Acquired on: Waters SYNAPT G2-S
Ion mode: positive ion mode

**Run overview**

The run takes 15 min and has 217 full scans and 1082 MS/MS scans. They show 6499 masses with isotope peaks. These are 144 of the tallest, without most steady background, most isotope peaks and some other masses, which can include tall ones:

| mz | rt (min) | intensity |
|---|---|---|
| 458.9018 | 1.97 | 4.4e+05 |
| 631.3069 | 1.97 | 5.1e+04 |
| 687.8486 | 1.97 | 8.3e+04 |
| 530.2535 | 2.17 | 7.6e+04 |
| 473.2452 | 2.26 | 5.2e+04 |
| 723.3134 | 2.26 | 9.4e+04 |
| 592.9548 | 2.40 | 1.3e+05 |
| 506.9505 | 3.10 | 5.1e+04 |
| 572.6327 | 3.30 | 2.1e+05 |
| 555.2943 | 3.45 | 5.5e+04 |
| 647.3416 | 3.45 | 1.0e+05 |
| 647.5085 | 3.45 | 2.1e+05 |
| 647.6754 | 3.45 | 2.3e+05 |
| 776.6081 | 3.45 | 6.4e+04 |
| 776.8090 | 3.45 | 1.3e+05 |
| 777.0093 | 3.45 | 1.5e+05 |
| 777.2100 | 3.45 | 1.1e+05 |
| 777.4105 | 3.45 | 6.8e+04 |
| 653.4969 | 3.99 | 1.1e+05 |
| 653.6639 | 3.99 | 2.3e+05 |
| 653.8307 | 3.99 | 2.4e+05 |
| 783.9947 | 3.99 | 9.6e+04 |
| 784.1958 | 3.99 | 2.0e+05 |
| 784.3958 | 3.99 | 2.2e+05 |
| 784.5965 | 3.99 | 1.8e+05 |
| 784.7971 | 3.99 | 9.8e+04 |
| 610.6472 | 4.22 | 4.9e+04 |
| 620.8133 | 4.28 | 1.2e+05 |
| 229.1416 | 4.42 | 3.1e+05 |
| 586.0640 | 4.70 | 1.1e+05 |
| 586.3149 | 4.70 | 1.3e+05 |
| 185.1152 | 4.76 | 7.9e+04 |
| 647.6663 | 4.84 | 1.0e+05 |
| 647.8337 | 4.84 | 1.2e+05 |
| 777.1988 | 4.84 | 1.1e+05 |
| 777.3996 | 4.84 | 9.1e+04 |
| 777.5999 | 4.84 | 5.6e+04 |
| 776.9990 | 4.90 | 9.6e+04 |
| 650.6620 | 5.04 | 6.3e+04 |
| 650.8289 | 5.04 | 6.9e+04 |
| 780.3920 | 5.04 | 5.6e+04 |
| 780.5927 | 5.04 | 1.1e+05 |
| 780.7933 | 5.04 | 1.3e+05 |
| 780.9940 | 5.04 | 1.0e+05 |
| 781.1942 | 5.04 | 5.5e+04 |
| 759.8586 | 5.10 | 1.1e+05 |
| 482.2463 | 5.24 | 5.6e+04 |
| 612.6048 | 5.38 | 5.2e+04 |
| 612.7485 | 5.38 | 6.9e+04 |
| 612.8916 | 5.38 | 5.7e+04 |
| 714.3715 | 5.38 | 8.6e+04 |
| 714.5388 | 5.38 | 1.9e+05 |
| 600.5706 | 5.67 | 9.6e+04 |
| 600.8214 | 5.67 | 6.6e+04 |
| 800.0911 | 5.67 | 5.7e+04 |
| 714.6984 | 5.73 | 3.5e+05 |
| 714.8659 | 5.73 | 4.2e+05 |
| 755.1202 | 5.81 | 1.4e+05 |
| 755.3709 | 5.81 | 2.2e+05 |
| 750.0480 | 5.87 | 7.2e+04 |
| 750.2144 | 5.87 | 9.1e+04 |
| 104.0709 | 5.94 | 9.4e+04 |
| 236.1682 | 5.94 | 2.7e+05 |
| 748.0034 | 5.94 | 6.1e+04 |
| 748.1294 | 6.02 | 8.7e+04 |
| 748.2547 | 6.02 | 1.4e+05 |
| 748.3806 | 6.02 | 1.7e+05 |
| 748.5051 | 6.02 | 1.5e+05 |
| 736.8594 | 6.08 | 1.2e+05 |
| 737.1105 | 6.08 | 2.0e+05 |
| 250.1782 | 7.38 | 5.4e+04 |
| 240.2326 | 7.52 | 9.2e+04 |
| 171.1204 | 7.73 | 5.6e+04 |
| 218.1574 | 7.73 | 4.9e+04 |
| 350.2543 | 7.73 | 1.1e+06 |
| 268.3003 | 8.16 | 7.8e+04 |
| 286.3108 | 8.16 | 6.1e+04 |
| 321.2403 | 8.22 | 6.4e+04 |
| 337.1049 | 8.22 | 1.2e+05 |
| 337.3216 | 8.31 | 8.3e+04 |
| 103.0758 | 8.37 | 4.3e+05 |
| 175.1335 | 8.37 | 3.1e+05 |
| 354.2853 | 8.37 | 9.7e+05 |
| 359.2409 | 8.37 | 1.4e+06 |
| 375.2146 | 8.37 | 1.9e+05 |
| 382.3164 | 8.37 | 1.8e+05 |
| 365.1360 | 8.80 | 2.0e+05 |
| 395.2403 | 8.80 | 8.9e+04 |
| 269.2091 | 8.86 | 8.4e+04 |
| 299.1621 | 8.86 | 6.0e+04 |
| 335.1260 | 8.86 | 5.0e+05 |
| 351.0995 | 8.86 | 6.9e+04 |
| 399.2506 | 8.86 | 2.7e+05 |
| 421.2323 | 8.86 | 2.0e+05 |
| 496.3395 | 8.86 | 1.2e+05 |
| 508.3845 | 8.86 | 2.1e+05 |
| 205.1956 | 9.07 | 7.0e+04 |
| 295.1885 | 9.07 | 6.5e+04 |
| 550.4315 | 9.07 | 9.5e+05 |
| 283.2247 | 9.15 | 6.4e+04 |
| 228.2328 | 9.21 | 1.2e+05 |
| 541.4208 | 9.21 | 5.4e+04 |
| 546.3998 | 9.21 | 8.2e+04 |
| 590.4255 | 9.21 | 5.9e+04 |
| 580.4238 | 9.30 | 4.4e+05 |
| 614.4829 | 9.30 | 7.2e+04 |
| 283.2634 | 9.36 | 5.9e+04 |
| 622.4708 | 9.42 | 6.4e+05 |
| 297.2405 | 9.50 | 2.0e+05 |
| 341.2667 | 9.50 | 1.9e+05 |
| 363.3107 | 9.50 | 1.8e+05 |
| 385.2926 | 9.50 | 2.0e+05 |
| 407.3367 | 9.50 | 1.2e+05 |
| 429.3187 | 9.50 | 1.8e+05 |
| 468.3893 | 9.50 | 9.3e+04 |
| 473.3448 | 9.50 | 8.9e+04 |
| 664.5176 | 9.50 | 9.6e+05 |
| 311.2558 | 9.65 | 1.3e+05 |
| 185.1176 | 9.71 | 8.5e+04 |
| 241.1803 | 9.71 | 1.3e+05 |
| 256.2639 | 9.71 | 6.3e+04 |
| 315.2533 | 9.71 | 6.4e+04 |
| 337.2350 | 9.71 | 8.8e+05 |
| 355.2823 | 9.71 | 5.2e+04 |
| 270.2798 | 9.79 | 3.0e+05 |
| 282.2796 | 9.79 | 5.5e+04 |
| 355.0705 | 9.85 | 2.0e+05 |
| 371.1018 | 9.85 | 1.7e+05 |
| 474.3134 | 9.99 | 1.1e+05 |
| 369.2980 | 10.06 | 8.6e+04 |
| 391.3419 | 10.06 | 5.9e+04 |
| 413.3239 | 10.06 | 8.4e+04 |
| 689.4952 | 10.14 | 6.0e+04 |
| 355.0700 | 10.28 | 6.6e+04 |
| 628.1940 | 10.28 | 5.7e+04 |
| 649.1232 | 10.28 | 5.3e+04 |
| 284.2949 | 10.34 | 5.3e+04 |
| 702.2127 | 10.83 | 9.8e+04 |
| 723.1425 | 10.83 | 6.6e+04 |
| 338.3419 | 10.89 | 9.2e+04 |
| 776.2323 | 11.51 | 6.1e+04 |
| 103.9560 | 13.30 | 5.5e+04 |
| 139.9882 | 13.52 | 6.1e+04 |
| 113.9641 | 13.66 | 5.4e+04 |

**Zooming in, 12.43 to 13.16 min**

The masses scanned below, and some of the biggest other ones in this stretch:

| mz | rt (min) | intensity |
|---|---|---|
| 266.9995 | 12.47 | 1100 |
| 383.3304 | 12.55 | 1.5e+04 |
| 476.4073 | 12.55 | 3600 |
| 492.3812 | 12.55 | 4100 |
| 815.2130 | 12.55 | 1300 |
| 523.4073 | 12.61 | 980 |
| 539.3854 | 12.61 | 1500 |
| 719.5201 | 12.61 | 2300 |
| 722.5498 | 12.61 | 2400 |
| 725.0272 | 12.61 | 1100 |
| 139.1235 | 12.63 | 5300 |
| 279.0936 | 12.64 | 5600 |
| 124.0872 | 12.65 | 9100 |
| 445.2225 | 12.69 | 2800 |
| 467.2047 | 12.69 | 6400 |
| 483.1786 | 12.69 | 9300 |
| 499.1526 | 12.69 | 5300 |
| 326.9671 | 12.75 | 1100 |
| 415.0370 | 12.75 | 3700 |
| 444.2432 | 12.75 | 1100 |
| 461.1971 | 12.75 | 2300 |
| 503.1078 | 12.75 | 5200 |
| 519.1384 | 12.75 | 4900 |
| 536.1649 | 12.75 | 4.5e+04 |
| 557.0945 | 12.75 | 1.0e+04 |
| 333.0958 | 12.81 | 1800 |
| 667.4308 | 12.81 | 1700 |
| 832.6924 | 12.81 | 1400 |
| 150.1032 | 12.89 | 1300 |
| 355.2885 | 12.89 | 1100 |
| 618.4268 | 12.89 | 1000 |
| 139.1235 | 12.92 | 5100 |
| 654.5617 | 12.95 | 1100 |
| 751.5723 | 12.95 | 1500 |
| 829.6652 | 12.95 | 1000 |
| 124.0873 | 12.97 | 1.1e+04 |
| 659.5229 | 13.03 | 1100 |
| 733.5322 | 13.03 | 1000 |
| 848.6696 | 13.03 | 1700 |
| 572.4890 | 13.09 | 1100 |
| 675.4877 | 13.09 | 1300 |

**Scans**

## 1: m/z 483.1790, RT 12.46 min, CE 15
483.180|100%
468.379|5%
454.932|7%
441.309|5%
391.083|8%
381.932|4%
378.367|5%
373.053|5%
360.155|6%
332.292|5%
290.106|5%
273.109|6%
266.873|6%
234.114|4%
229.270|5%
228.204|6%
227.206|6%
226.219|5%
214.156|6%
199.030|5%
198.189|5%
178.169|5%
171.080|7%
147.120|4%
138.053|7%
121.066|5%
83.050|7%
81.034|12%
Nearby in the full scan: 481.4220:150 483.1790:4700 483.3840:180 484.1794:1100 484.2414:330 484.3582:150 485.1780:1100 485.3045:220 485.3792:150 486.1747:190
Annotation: No formula scored well. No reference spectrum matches.

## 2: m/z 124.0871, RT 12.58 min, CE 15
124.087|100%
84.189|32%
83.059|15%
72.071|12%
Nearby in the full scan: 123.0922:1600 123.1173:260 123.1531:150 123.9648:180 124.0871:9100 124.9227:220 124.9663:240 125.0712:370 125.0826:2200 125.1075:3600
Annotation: The ion is C6H10N3+. A better scan would help confirm this.

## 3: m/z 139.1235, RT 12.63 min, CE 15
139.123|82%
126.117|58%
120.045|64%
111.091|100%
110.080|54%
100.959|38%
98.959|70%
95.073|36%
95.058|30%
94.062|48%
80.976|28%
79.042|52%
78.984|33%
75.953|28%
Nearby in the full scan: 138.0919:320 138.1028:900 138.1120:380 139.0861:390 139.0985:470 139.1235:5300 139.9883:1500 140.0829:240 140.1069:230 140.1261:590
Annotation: The ion is C8H15N2+. A better scan would help confirm this. Some main peaks are unassigned, so the spectrum may be mixed.

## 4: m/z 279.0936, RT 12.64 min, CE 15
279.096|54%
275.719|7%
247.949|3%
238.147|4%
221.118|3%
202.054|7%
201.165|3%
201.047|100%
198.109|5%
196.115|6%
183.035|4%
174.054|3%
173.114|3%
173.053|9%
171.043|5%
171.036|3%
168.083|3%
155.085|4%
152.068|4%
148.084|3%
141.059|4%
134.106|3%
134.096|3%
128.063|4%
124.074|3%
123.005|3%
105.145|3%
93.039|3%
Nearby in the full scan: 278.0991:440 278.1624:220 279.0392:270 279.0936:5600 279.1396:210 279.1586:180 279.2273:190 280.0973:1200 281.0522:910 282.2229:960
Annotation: Tentatively Triphenylphosphine oxide, O=P(c1ccccc1)(c1ccccc1)c1ccccc1 (C18H15OP, [M+H]+).
Structure candidates for C18H15OP [M+H]+, most likely first:
Triphenylphosphine oxide, O=P(c1ccccc1)(c1ccccc1)c1ccccc1 61%
none of these 39%
Peaks:
m/z 279.096 C18H16OP+ (precursor)
m/z 201.047 C12H10OP+ (loss of C6H6)

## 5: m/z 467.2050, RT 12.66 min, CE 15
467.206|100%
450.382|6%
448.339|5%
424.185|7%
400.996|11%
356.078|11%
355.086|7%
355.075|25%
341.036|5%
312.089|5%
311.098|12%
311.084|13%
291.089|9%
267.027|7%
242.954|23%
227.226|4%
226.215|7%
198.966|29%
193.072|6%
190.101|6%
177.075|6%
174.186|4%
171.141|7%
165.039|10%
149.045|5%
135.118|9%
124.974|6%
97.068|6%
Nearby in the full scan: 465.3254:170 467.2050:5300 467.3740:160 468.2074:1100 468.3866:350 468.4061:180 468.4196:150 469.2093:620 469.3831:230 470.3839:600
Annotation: No formula scored well. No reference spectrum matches.

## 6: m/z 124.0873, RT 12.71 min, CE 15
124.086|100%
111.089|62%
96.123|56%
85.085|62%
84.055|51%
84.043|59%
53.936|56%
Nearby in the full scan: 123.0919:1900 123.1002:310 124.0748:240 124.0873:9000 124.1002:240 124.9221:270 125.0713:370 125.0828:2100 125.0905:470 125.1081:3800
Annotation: The ion is C6H10N3+. A better scan would help confirm this. Some main peaks are unassigned, so the spectrum may be mixed.

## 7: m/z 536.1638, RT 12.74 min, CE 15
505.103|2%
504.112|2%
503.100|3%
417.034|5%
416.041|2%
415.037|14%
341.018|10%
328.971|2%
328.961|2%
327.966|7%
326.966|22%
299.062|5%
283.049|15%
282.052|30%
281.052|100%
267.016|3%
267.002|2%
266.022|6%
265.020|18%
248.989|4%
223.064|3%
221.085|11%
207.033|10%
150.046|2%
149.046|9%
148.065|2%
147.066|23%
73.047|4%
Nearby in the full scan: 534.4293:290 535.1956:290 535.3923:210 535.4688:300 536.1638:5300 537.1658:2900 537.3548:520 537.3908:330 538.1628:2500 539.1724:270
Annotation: Reads as siloxane background ion.

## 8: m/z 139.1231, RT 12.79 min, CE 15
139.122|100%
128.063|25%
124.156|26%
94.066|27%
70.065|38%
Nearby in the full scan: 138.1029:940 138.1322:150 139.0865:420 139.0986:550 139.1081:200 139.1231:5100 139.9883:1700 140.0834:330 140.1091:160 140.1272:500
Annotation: The ion is C8H15N2+.
Peaks:
m/z 139.122 C8H15N2+ (precursor)
m/z 94.066 C6H8N+ (loss of C2H7N)
m/z 70.065 C4H8N+ (loss of C4H7N)

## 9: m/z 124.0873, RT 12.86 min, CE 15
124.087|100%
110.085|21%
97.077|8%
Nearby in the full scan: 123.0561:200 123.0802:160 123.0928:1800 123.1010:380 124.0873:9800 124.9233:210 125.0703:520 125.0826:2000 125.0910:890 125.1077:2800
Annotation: The ion is C6H10N3+. A better scan would help confirm this.

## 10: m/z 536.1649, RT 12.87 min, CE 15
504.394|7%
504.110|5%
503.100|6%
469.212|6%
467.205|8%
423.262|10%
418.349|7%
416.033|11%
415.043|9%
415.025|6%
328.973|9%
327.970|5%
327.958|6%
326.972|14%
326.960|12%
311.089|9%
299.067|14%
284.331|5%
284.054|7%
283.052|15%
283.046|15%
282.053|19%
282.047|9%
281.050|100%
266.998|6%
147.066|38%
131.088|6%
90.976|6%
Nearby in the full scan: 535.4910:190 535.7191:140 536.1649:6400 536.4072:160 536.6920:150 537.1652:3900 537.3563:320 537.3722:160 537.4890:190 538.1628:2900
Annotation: Reads as siloxane background ion. A better scan would help confirm this.

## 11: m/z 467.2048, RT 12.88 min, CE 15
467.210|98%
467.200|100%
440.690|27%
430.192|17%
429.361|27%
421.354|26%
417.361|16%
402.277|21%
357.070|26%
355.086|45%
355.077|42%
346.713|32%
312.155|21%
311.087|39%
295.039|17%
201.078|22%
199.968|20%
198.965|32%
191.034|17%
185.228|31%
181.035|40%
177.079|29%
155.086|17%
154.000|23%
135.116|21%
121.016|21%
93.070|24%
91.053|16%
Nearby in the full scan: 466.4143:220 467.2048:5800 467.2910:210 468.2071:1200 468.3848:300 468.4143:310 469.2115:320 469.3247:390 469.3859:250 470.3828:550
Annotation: No formula scored well. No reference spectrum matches.

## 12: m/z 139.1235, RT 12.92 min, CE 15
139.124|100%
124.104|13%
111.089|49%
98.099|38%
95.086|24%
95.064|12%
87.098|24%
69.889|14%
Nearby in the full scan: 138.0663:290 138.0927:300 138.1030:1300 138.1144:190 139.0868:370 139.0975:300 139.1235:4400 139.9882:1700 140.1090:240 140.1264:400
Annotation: Best ion formula, uncertain: C8H15N2+. A better scan would help confirm this. Some main peaks are unassigned, so the spectrum may be mixed.

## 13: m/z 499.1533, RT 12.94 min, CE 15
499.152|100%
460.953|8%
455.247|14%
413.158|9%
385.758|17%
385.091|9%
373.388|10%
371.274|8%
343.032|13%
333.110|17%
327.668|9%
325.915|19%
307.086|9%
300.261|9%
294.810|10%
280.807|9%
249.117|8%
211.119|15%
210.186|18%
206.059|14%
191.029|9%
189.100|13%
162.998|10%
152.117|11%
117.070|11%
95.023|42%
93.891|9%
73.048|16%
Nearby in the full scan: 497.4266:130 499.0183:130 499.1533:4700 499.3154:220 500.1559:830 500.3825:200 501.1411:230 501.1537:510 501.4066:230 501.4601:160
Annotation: Losses from the precursor: C3H2O3 to 413.158. No formula scored well. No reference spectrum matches.

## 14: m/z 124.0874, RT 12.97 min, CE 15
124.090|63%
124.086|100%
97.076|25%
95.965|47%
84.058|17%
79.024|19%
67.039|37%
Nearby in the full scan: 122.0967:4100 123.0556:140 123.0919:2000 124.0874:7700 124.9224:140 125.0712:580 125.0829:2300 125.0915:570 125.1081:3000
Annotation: Best ion formula, uncertain: C6H10N3+. A better scan would help confirm this.

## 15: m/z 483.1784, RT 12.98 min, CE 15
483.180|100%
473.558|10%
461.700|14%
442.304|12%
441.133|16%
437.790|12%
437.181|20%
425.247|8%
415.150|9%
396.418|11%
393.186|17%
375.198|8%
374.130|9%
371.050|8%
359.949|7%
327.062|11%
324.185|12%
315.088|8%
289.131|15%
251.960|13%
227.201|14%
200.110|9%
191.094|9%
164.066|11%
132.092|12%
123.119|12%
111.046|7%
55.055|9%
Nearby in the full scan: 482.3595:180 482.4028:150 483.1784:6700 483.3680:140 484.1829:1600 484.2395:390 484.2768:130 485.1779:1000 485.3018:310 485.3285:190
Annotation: Losses from the precursor: C3H6 to 441.133. No formula scored well. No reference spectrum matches.

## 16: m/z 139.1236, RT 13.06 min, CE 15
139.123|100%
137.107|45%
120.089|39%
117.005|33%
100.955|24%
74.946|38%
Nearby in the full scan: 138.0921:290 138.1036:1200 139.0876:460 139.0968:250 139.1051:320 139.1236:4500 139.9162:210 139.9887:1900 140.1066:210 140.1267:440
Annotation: Best ion formula, uncertain: C8H15N2+. A better scan would help confirm this.

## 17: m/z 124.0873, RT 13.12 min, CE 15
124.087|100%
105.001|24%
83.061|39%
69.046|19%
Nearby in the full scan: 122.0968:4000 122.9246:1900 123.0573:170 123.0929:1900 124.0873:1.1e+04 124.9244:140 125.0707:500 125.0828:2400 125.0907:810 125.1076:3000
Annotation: Best ion formula, uncertain: C6H10N3+.
Peaks:
m/z 124.087 C6H10N3+ (precursor)
m/z 83.061 C4H7N2+ (loss of C2H3N)
m/z 69.046 C3H5N2+ (loss of C3H5N)

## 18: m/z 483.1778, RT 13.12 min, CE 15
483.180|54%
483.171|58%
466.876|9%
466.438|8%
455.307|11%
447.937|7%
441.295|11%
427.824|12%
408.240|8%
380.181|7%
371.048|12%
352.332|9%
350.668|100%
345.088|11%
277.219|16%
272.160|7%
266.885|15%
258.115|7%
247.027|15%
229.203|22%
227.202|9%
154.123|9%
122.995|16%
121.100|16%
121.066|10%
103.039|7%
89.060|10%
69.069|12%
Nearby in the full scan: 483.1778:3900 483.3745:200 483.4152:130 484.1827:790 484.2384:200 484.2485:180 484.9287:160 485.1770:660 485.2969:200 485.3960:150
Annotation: No formula scored well. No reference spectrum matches.

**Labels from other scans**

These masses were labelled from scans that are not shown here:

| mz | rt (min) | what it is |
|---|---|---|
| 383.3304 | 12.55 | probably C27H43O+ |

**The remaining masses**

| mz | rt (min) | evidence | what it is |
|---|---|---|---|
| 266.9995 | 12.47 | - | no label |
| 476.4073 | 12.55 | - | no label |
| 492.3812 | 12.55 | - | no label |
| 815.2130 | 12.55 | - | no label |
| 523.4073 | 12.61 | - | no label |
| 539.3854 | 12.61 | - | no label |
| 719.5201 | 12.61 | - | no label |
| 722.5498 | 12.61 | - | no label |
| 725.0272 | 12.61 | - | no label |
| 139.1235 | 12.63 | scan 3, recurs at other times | probably C8H15N2+ (the spectrum may be mixed) (perhaps background, or a peak's tail) |
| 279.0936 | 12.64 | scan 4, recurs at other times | tentatively Triphenylphosphine oxide, C18H15OP [M+H]+, usually a lab contaminant (perhaps background, or a peak's tail) |
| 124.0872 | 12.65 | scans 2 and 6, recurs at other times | probably C6H10N3+ (perhaps background, or a peak's tail) |
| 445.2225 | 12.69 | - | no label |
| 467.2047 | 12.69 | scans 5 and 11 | no label |
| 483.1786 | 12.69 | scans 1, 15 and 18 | no label |
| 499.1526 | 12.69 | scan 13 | no label |
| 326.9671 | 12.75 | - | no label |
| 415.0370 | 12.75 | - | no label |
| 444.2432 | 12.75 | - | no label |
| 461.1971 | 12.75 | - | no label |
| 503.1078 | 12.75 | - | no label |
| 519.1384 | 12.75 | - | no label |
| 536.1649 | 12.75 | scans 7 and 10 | probably a siloxane background ion |
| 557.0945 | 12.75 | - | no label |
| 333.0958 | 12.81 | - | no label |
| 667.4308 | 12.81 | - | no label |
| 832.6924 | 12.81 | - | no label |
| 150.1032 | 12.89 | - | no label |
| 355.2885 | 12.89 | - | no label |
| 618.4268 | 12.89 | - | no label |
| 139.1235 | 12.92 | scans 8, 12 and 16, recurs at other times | C8H15N2+ (perhaps background, or a peak's tail) |
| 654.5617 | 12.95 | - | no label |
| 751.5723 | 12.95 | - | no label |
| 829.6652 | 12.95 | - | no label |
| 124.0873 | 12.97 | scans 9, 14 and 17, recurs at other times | probably C6H10N3+ (perhaps background, or a peak's tail) |
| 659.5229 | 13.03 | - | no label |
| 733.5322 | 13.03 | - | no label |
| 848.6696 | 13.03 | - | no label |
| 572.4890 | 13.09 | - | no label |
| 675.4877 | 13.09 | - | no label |